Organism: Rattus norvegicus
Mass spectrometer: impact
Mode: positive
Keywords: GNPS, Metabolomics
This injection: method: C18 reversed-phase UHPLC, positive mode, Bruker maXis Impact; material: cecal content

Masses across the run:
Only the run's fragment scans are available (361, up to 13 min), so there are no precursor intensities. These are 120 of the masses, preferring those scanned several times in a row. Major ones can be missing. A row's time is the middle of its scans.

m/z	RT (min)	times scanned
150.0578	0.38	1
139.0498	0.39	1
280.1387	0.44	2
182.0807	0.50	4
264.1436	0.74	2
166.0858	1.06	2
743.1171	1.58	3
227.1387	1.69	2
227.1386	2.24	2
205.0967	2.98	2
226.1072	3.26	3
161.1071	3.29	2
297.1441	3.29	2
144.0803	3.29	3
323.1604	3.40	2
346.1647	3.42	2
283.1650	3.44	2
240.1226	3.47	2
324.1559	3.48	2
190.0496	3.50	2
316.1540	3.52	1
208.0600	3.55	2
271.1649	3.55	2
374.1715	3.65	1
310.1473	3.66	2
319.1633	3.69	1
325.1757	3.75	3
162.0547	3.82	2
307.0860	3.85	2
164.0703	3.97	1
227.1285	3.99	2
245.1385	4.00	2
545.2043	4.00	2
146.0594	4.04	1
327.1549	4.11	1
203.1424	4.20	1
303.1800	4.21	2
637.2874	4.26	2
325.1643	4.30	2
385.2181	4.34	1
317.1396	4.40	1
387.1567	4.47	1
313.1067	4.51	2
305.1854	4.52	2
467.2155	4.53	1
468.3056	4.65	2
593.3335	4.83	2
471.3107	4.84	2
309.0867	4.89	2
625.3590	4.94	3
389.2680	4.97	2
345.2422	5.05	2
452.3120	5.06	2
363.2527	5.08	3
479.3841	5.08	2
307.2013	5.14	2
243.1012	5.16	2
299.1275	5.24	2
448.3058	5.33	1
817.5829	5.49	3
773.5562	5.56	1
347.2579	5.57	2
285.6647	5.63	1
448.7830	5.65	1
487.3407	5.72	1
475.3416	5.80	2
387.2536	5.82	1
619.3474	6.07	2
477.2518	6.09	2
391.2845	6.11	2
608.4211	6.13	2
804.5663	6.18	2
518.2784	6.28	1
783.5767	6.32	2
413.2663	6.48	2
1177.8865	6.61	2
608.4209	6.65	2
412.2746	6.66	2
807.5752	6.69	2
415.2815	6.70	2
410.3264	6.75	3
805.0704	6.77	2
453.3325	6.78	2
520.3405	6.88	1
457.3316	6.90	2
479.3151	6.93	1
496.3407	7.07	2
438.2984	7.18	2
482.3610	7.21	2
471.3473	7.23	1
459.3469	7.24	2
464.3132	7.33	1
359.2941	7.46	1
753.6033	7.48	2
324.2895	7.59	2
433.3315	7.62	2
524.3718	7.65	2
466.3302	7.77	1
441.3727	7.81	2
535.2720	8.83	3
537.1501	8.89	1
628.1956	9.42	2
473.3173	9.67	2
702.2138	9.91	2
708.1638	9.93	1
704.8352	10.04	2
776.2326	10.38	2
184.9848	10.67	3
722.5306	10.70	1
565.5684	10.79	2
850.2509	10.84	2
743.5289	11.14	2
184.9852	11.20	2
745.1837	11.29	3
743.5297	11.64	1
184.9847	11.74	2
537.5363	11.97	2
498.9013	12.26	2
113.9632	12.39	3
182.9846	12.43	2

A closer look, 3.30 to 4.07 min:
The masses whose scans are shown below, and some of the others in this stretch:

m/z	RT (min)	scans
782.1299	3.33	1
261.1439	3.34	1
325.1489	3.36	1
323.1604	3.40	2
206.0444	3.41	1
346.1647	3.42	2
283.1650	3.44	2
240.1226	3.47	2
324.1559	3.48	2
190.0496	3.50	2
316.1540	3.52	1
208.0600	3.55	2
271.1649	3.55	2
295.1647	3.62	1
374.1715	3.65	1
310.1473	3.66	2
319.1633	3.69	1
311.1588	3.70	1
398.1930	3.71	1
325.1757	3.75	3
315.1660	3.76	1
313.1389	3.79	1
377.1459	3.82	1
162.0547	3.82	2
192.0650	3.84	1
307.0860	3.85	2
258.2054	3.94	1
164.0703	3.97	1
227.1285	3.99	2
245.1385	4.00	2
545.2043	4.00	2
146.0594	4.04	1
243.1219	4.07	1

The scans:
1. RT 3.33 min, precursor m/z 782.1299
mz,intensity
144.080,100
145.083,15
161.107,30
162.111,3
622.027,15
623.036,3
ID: Low-mass fragments fit 161.107 C10H13N2+, 144.080 C10H10N+. No formula scored well. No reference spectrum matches.

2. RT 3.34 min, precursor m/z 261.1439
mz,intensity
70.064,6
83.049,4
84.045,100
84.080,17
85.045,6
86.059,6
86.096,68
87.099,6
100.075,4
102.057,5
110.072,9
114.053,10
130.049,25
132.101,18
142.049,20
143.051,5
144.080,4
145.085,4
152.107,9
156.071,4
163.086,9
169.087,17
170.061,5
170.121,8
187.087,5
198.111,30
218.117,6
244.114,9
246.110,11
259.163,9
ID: [M+H]+ of C11H20N2O5; probably gamma-Glutamylleucine, CC(C)CC(NC(=O)CCC(N)C(=O)O)C(=O)O or a near isomer. (p = 0.89). Likely class: Carboxylic acids and derivatives.
Chance of each structure for C11H20N2O5 [M+H]+: 46% gamma-Glutamylleucine, CC(C)CC(NC(=O)CCC(N)C(=O)O)C(=O)O; 5% gamma-Glu-Ile, CCC(C)C(NC(=O)CCC(N)C(=O)O)C(=O)O; 4% CC(C)CC(NC(CCC(N)=O)C(=O)O)C(=O)O; 3% Glu-Leu, CC(C)CC(NC(=O)C(N)CCC(=O)O)C(=O)O; 42% other
Fragment ions: m/z 163.086 C9H11N2O+; m/z 152.107 C9H14NO+ (loss of C2H7NO4); m/z 145.085 C7H13O3+ (loss of C4H8N2O2); m/z 144.080 C10H10N+; m/z 142.049 C6H8NO3+ (loss of C5H13NO2); m/z 132.101 C6H14NO2+ (loss of C5H7NO3); m/z 130.049 C5H8NO3+ (loss of C6H13NO2); m/z 86.096 C5H12N+ (loss of C6H9NO5); m/z 86.059 C4H8NO+ (loss of C7H13NO4); m/z 84.080 C5H10N+ (loss of C6H11NO5); m/z 84.045 C4H6NO+ (loss of C7H15NO4); m/z 83.049 C5H7O+ (loss of C6H14N2O4); m/z 70.064 C4H8N+ (loss of C7H13NO5)

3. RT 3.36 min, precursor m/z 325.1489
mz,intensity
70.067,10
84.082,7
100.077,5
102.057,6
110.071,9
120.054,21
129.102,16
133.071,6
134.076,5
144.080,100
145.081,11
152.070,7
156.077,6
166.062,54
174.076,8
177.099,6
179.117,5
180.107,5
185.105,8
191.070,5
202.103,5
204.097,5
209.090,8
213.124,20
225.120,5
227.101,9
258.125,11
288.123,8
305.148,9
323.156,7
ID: Low-mass fragments fit 144.080 C10H10N+, 120.054 C6H6N3+, 110.071 C5H8N3+. No formula scored well. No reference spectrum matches.

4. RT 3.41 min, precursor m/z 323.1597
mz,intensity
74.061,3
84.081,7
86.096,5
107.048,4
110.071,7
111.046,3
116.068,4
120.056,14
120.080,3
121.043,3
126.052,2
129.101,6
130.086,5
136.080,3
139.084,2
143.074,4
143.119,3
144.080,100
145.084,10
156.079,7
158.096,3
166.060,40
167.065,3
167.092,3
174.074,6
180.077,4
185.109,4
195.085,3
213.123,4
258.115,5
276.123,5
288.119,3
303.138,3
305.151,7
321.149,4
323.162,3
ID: Low-mass fragments fit 144.080 C10H10N+, 110.071 C5H8N3+, 86.096 C5H12N+, 84.081 C5H10N+. No formula scored well. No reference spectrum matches.

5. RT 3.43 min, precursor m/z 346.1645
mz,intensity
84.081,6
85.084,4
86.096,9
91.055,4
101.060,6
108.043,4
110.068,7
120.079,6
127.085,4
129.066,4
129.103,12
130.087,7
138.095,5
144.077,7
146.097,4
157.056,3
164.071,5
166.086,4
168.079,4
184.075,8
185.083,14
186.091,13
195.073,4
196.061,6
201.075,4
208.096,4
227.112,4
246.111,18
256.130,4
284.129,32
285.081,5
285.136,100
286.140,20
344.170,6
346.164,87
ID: Low-mass fragments fit 129.103 C6H13N2O+, 101.060 C5H9O2+, 86.096 C5H12N+, 84.081 C5H10N+. No formula scored well. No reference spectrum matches.

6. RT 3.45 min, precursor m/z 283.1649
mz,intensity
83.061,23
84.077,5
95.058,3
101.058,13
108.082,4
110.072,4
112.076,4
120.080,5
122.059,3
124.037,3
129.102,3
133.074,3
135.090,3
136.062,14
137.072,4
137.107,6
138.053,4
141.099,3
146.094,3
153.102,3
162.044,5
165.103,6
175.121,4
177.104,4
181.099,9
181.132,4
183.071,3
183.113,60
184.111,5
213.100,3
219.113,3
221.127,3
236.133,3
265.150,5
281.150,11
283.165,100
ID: Low-mass fragments fit 137.107 C8H13N2+, 135.090 C8H11N2+, 120.080 C8H10N+, 112.076 C6H10NO+, 83.061 C4H7N2+. Tentative formulas, best first: C14H23N2O4+, score 0.34. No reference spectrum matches.

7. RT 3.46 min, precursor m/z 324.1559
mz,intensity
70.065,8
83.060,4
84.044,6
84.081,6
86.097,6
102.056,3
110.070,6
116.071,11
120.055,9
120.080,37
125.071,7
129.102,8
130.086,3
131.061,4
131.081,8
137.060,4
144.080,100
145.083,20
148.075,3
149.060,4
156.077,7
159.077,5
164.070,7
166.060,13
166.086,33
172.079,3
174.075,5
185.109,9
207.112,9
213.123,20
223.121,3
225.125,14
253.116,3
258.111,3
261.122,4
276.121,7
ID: Ion formula probably C15H22N3O5+. (p = 0.69).
Chance of each structure for C15H21N3O5 [M+H]+: 17% Ala-Ser-Phe, CC(N)C(=O)NC(CO)C(=O)NC(Cc1ccccc1)C(=O)O; 83% other
Fragment ions: m/z 261.122 C14H17N2O3+ (loss of CH5NO2); m/z 225.125 C14H15N3+•; m/z 213.123 C10H17N2O3+ (loss of C5H5NO2); m/z 207.112 C11H15N2O2+ (loss of C4H7NO3); m/z 174.075 C7H12NO4+ (loss of C8H10N2O); m/z 166.086 C9H12NO2+ (loss of C6H10N2O3); m/z 166.060 C7H8N3O2+ (loss of C8H14O3); m/z 164.070 C9H10NO2+ (loss of C6H12N2O3); m/z 156.077 C6H10N3O2+ (loss of C9H12O3); m/z 144.080 C10H10N+ (loss of C5H12N2O5); m/z 131.081 C5H11N2O2+ (loss of C10H11NO3); m/z 129.102 C6H13N2O+ (loss of C9H9NO4); m/z 125.071 C6H9N2O+ (loss of C9H13NO4); m/z 120.080 C8H10N+; m/z 120.055 C6H6N3+; m/z 116.071 C5H10NO2+; m/z 110.070 C5H8N3+; m/z 86.097 C5H12N+; m/z 84.081 C5H10N+; m/z 84.044 C4H6NO+; m/z 83.060 C4H7N2+; m/z 70.065 C4H8N+

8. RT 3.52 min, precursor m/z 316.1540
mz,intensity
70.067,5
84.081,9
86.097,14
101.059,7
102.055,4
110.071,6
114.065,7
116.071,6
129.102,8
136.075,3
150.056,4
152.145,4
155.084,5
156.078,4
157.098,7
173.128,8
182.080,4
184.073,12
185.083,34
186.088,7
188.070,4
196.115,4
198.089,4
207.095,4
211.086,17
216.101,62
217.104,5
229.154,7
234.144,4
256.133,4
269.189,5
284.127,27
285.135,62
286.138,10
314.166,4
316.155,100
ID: Mass differences fit CH4O to 284.127. Tentative formulas, best first: C18H22NO4+, score 0.88. Assuming C18H22NO4+: fragments: 284.127 C17H18NO3+, 256.133 C16H18NO2+, 216.101 C13H14NO2+, 188.070 C11H10NO2+, 182.080 C9H12NO3+, 155.084 C12H11+, 136.075 C8H10NO+, 116.071 C5H10NO2+, 102.055 C4H8NO2+, 101.059 C5H9O2+, 86.097 C5H12N+, 84.081 C5H10N+. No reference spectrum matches.

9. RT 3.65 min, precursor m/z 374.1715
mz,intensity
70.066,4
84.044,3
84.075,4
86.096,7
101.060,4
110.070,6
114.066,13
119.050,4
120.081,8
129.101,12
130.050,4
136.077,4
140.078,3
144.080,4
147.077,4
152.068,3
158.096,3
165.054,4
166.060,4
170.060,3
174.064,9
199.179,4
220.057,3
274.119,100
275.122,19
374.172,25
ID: Low-mass fragments fit 120.081 C8H10N+, 114.066 C4H8N3O+, 86.096 C5H12N+. No formula scored well. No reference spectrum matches.

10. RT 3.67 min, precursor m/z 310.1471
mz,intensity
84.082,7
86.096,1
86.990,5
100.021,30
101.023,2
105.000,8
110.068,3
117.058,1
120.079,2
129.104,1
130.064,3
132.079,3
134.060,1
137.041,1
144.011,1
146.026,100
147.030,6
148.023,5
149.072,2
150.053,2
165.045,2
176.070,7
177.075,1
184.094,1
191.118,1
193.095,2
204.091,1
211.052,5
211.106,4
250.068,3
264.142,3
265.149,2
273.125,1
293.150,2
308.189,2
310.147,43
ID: Ion formula probably C16H24NO3S+. A better scan would help confirm this. (p = 0.73).
Chance of each structure for C16H23NO3S [M+H]+: 21% CCC(C)(C)c1ccc(OCC2NC(C(=O)O)CS2)cc1; 4% Cc1ccc(C(C)(C)C)c(OCC2NC(C(=O)O)CS2)c1; 75% other
Fragment ions: m/z 310.147 C16H24NO3S+ precursor; m/z 176.070 C10H10NO2+ (loss of C6H14OS); m/z 146.026 C5H8NO2S+ (loss of C11H16O); m/z 105.000 C3H5O2S+; m/z 100.021 C4H6NS+; m/z 86.990 C3H3OS+

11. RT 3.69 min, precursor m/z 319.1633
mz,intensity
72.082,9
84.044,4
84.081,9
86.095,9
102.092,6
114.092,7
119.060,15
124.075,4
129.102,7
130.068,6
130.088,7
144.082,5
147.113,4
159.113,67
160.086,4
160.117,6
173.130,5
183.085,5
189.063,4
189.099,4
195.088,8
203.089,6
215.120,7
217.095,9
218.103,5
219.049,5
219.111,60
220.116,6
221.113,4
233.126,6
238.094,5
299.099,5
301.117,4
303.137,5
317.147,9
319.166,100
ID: Ion formula probably C17H23N2O4+. A better scan would help confirm this. (p = 0.71).
Fragment ions: m/z 319.166 C17H23N2O4+ precursor; m/z 219.111 C12H15N2O2+ (loss of C5H8O2); m/z 217.095 C12H13N2O2+ (loss of C5H10O2); m/z 195.088 C10H13NO3+•; m/z 159.113 C7H15N2O2+ (loss of C10H8O2); m/z 147.113 C6H15N2O2+ (loss of C11H8O2); m/z 129.102 C6H13N2O+ (loss of C11H10O3); m/z 124.075 C7H10NO+ (loss of C10H13NO3); m/z 119.060 C7H7N2+; m/z 102.092 C5H12NO+; m/z 84.081 C5H10N+; m/z 84.044 C4H6NO+

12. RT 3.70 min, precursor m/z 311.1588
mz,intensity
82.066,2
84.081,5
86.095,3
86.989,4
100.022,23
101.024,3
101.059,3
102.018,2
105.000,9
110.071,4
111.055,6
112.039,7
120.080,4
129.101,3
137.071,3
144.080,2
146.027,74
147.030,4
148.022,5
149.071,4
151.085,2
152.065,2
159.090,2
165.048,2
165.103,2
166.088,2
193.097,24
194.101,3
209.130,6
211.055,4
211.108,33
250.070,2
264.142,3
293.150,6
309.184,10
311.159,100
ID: Low-mass fragments fit 120.080 C8H10N+, 112.039 C5H6NO2+, 111.055 C5H7N2O+, 84.081 C5H10N+. No formula scored well. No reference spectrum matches.

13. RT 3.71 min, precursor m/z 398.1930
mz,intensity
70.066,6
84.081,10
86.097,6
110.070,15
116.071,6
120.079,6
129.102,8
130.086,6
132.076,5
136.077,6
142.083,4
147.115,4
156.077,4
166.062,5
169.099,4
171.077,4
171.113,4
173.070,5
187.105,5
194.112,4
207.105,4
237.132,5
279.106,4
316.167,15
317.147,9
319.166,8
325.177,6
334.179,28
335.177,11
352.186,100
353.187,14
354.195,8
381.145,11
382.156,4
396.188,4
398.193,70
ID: Mass differences fit CH2O2 to 352.186. Low-mass fragments fit 129.102 C6H13N2O+, 116.071 C5H10NO2+, 84.081 C5H10N+. No formula scored well. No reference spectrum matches.

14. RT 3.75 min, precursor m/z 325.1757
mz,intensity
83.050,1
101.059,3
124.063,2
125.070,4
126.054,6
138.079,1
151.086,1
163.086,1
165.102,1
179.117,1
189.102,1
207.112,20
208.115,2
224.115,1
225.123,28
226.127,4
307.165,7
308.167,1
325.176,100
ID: Ion formula probably C16H25N2O5+. A better scan would help confirm this. (p = 0.71).
Fragment ions: m/z 325.176 C16H25N2O5+ precursor; m/z 307.165 C16H23N2O4+ (loss of H2O); m/z 225.123 C11H17N2O3+ (loss of C5H8O2); m/z 207.112 C11H15N2O2+ (loss of C5H10O3); m/z 189.102 C11H13N2O+ (loss of C5H12O4); m/z 163.086 C9H11N2O+ (loss of C7H14O4); m/z 126.054 C6H8NO2+ (loss of C10H17NO3); m/z 125.070 C6H9N2O+; m/z 101.059 C5H9O2+

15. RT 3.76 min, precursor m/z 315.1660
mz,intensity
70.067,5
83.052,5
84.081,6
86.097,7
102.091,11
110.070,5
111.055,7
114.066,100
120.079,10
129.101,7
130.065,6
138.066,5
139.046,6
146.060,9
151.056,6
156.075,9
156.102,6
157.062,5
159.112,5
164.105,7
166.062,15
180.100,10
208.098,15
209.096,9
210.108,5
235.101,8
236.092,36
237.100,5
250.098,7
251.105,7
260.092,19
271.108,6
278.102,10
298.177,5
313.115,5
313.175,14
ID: Low-mass fragments fit 156.102 C8H14NO2+, 130.065 C9H8N+, 111.055 C5H7N2O+, 110.070 C5H8N3+, 102.091 C5H12NO+, 86.097 C5H12N+, 84.081 C5H10N+. No formula scored well. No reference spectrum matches.

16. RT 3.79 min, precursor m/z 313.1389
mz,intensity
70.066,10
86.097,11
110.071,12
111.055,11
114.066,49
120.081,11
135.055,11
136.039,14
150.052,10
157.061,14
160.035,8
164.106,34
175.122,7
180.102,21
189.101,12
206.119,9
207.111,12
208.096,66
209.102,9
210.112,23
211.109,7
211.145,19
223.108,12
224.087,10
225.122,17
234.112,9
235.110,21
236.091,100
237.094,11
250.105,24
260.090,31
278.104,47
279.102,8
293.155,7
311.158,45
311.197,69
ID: Low-mass fragments fit 114.066 C4H8N3O+, 111.055 C5H7N2O+, 86.097 C5H12N+. No formula scored well. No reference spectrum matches.

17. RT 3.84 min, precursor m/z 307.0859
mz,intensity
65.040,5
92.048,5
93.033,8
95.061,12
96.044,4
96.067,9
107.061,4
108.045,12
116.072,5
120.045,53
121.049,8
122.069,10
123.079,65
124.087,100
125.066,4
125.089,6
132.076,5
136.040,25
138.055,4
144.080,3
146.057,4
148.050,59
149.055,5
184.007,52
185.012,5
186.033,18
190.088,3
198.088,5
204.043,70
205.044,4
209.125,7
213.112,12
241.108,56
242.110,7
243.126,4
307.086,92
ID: [M+H]+ of C13H14N4O3S, probably Cc1cc(C)nc(NS(=O)(=O)c2ccc(NC=O)cc2)n1. (p = 0.72). Likely class: Benzene and substituted derivatives.
Chance of each structure for C13H14N4O3S [M+H]+: 72% Cc1cc(C)nc(NS(=O)(=O)c2ccc(NC=O)cc2)n1; 28% other
Fragment ions: m/z 307.086 C13H15N4O3S+ precursor; m/z 241.108 C13H13N4O+ (loss of H2O2S); m/z 213.112 C12H13N4+ (loss of CH2O3S); m/z 204.043 C6H10N3O3S+ (loss of C7H5N); m/z 198.088 C8H12N3O3+ (loss of C5H3NS); m/z 186.033 C6H8N3O2S+ (loss of C7H7NO); m/z 184.007 C7H6NO3S+ (loss of C6H9N3); m/z 148.050 C7H6N3O+ (loss of C6H9NO2S); m/z 138.055 C7H8NO2+ (loss of C6H7N3OS); m/z 136.040 C7H6NO2+ (loss of C6H9N3OS); m/z 132.076 C4H10N3O2+ (loss of C9H5NOS); m/z 124.087 C6H10N3+ (loss of C7H5NO3S); m/z 123.079 C6H9N3+•; m/z 120.045 C7H6NO+ (loss of C6H9N3O2S); m/z 108.045 C6H6NO+ (loss of C7H9N3O2S); m/z 96.044 C5H6NO+; m/z 95.061 C5H7N2+; m/z 93.033 C6H5O+; m/z 92.048 C6H6N+

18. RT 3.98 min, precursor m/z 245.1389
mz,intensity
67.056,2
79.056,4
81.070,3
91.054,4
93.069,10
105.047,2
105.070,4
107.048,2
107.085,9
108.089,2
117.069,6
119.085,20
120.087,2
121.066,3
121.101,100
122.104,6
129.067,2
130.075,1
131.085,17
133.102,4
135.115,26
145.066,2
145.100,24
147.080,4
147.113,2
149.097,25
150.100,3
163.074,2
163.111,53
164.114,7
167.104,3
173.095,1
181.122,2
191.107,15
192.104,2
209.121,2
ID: Likely formula C12H20O5 ([M+H]+, ion C12H21O5+). (p = 0.89).
Fragment ions: m/z 191.107 C12H15O2+ (loss of 3 H2O); m/z 163.111 C11H15O+; m/z 147.080 C10H11O+; m/z 145.100 C11H13+; m/z 131.085 C10H11+; m/z 121.101 C9H13+ (loss of C3H8O5); m/z 119.085 C9H11+; m/z 117.069 C9H9+; m/z 107.085 C8H11+ (loss of C4H10O5); m/z 105.070 C8H9+; m/z 93.069 C7H9+ (loss of C5H12O5)

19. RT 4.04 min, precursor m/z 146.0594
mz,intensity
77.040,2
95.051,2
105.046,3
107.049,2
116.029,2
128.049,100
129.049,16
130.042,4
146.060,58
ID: Ion formula probably C9H8NO+. A better scan would help confirm this. (p = 0.89).
Fragment ions: m/z 146.060 C9H8NO+ precursor; m/z 128.049 C9H6N+ (loss of H2O)

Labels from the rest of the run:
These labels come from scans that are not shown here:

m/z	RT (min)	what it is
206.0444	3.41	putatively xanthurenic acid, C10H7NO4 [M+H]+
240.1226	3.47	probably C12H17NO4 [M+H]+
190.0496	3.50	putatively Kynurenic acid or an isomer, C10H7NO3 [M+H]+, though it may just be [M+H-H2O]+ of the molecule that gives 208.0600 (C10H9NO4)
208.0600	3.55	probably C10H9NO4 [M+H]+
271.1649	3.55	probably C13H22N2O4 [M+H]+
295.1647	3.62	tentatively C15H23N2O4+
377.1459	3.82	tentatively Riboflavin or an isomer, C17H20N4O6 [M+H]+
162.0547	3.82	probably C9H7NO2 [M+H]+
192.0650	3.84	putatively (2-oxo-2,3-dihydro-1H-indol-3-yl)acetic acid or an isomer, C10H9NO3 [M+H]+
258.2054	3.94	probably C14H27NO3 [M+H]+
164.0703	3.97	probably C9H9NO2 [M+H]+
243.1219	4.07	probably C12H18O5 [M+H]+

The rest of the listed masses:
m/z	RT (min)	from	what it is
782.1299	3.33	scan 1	unknown
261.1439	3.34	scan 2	likely gamma-Glutamylleucine or an isomer, C11H20N2O5 [M+H]+
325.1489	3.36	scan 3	unknown
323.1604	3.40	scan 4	unknown
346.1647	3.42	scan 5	unknown
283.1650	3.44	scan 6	unknown
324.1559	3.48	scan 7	tentatively C15H22N3O5+
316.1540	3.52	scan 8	unknown
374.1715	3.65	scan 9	unknown
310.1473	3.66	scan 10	tentatively C16H24NO3S+
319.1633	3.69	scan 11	tentatively C17H23N2O4+
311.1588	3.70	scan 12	unknown
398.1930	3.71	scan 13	unknown
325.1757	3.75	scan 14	tentatively C16H25N2O5+
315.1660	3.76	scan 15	unknown
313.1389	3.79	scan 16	unknown
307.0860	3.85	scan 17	likely Cc1cc(C)nc(NS(=O)(=O)c2ccc(NC=O)cc2)n1, C13H14N4O3S [M+H]+
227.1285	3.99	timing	probably [M+H-H2O]+ of the molecule that gives 245.1385 (C12H20O5)
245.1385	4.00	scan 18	probably C12H20O5 [M+H]+
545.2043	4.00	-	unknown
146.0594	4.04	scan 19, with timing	probably [M+H-H2O]+ of the molecule that gives 164.0703 (C9H9NO2)

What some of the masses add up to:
- At 3.97 min, 2 masses probably come from one molecule, C9H9NO2: 164.0703 [M+H]+ and 146.0594 [M+H-H2O]+.
- At 4.00 min, 2 masses probably come from one molecule, C12H20O5: 245.1385 [M+H]+ and 227.1285 [M+H-H2O]+.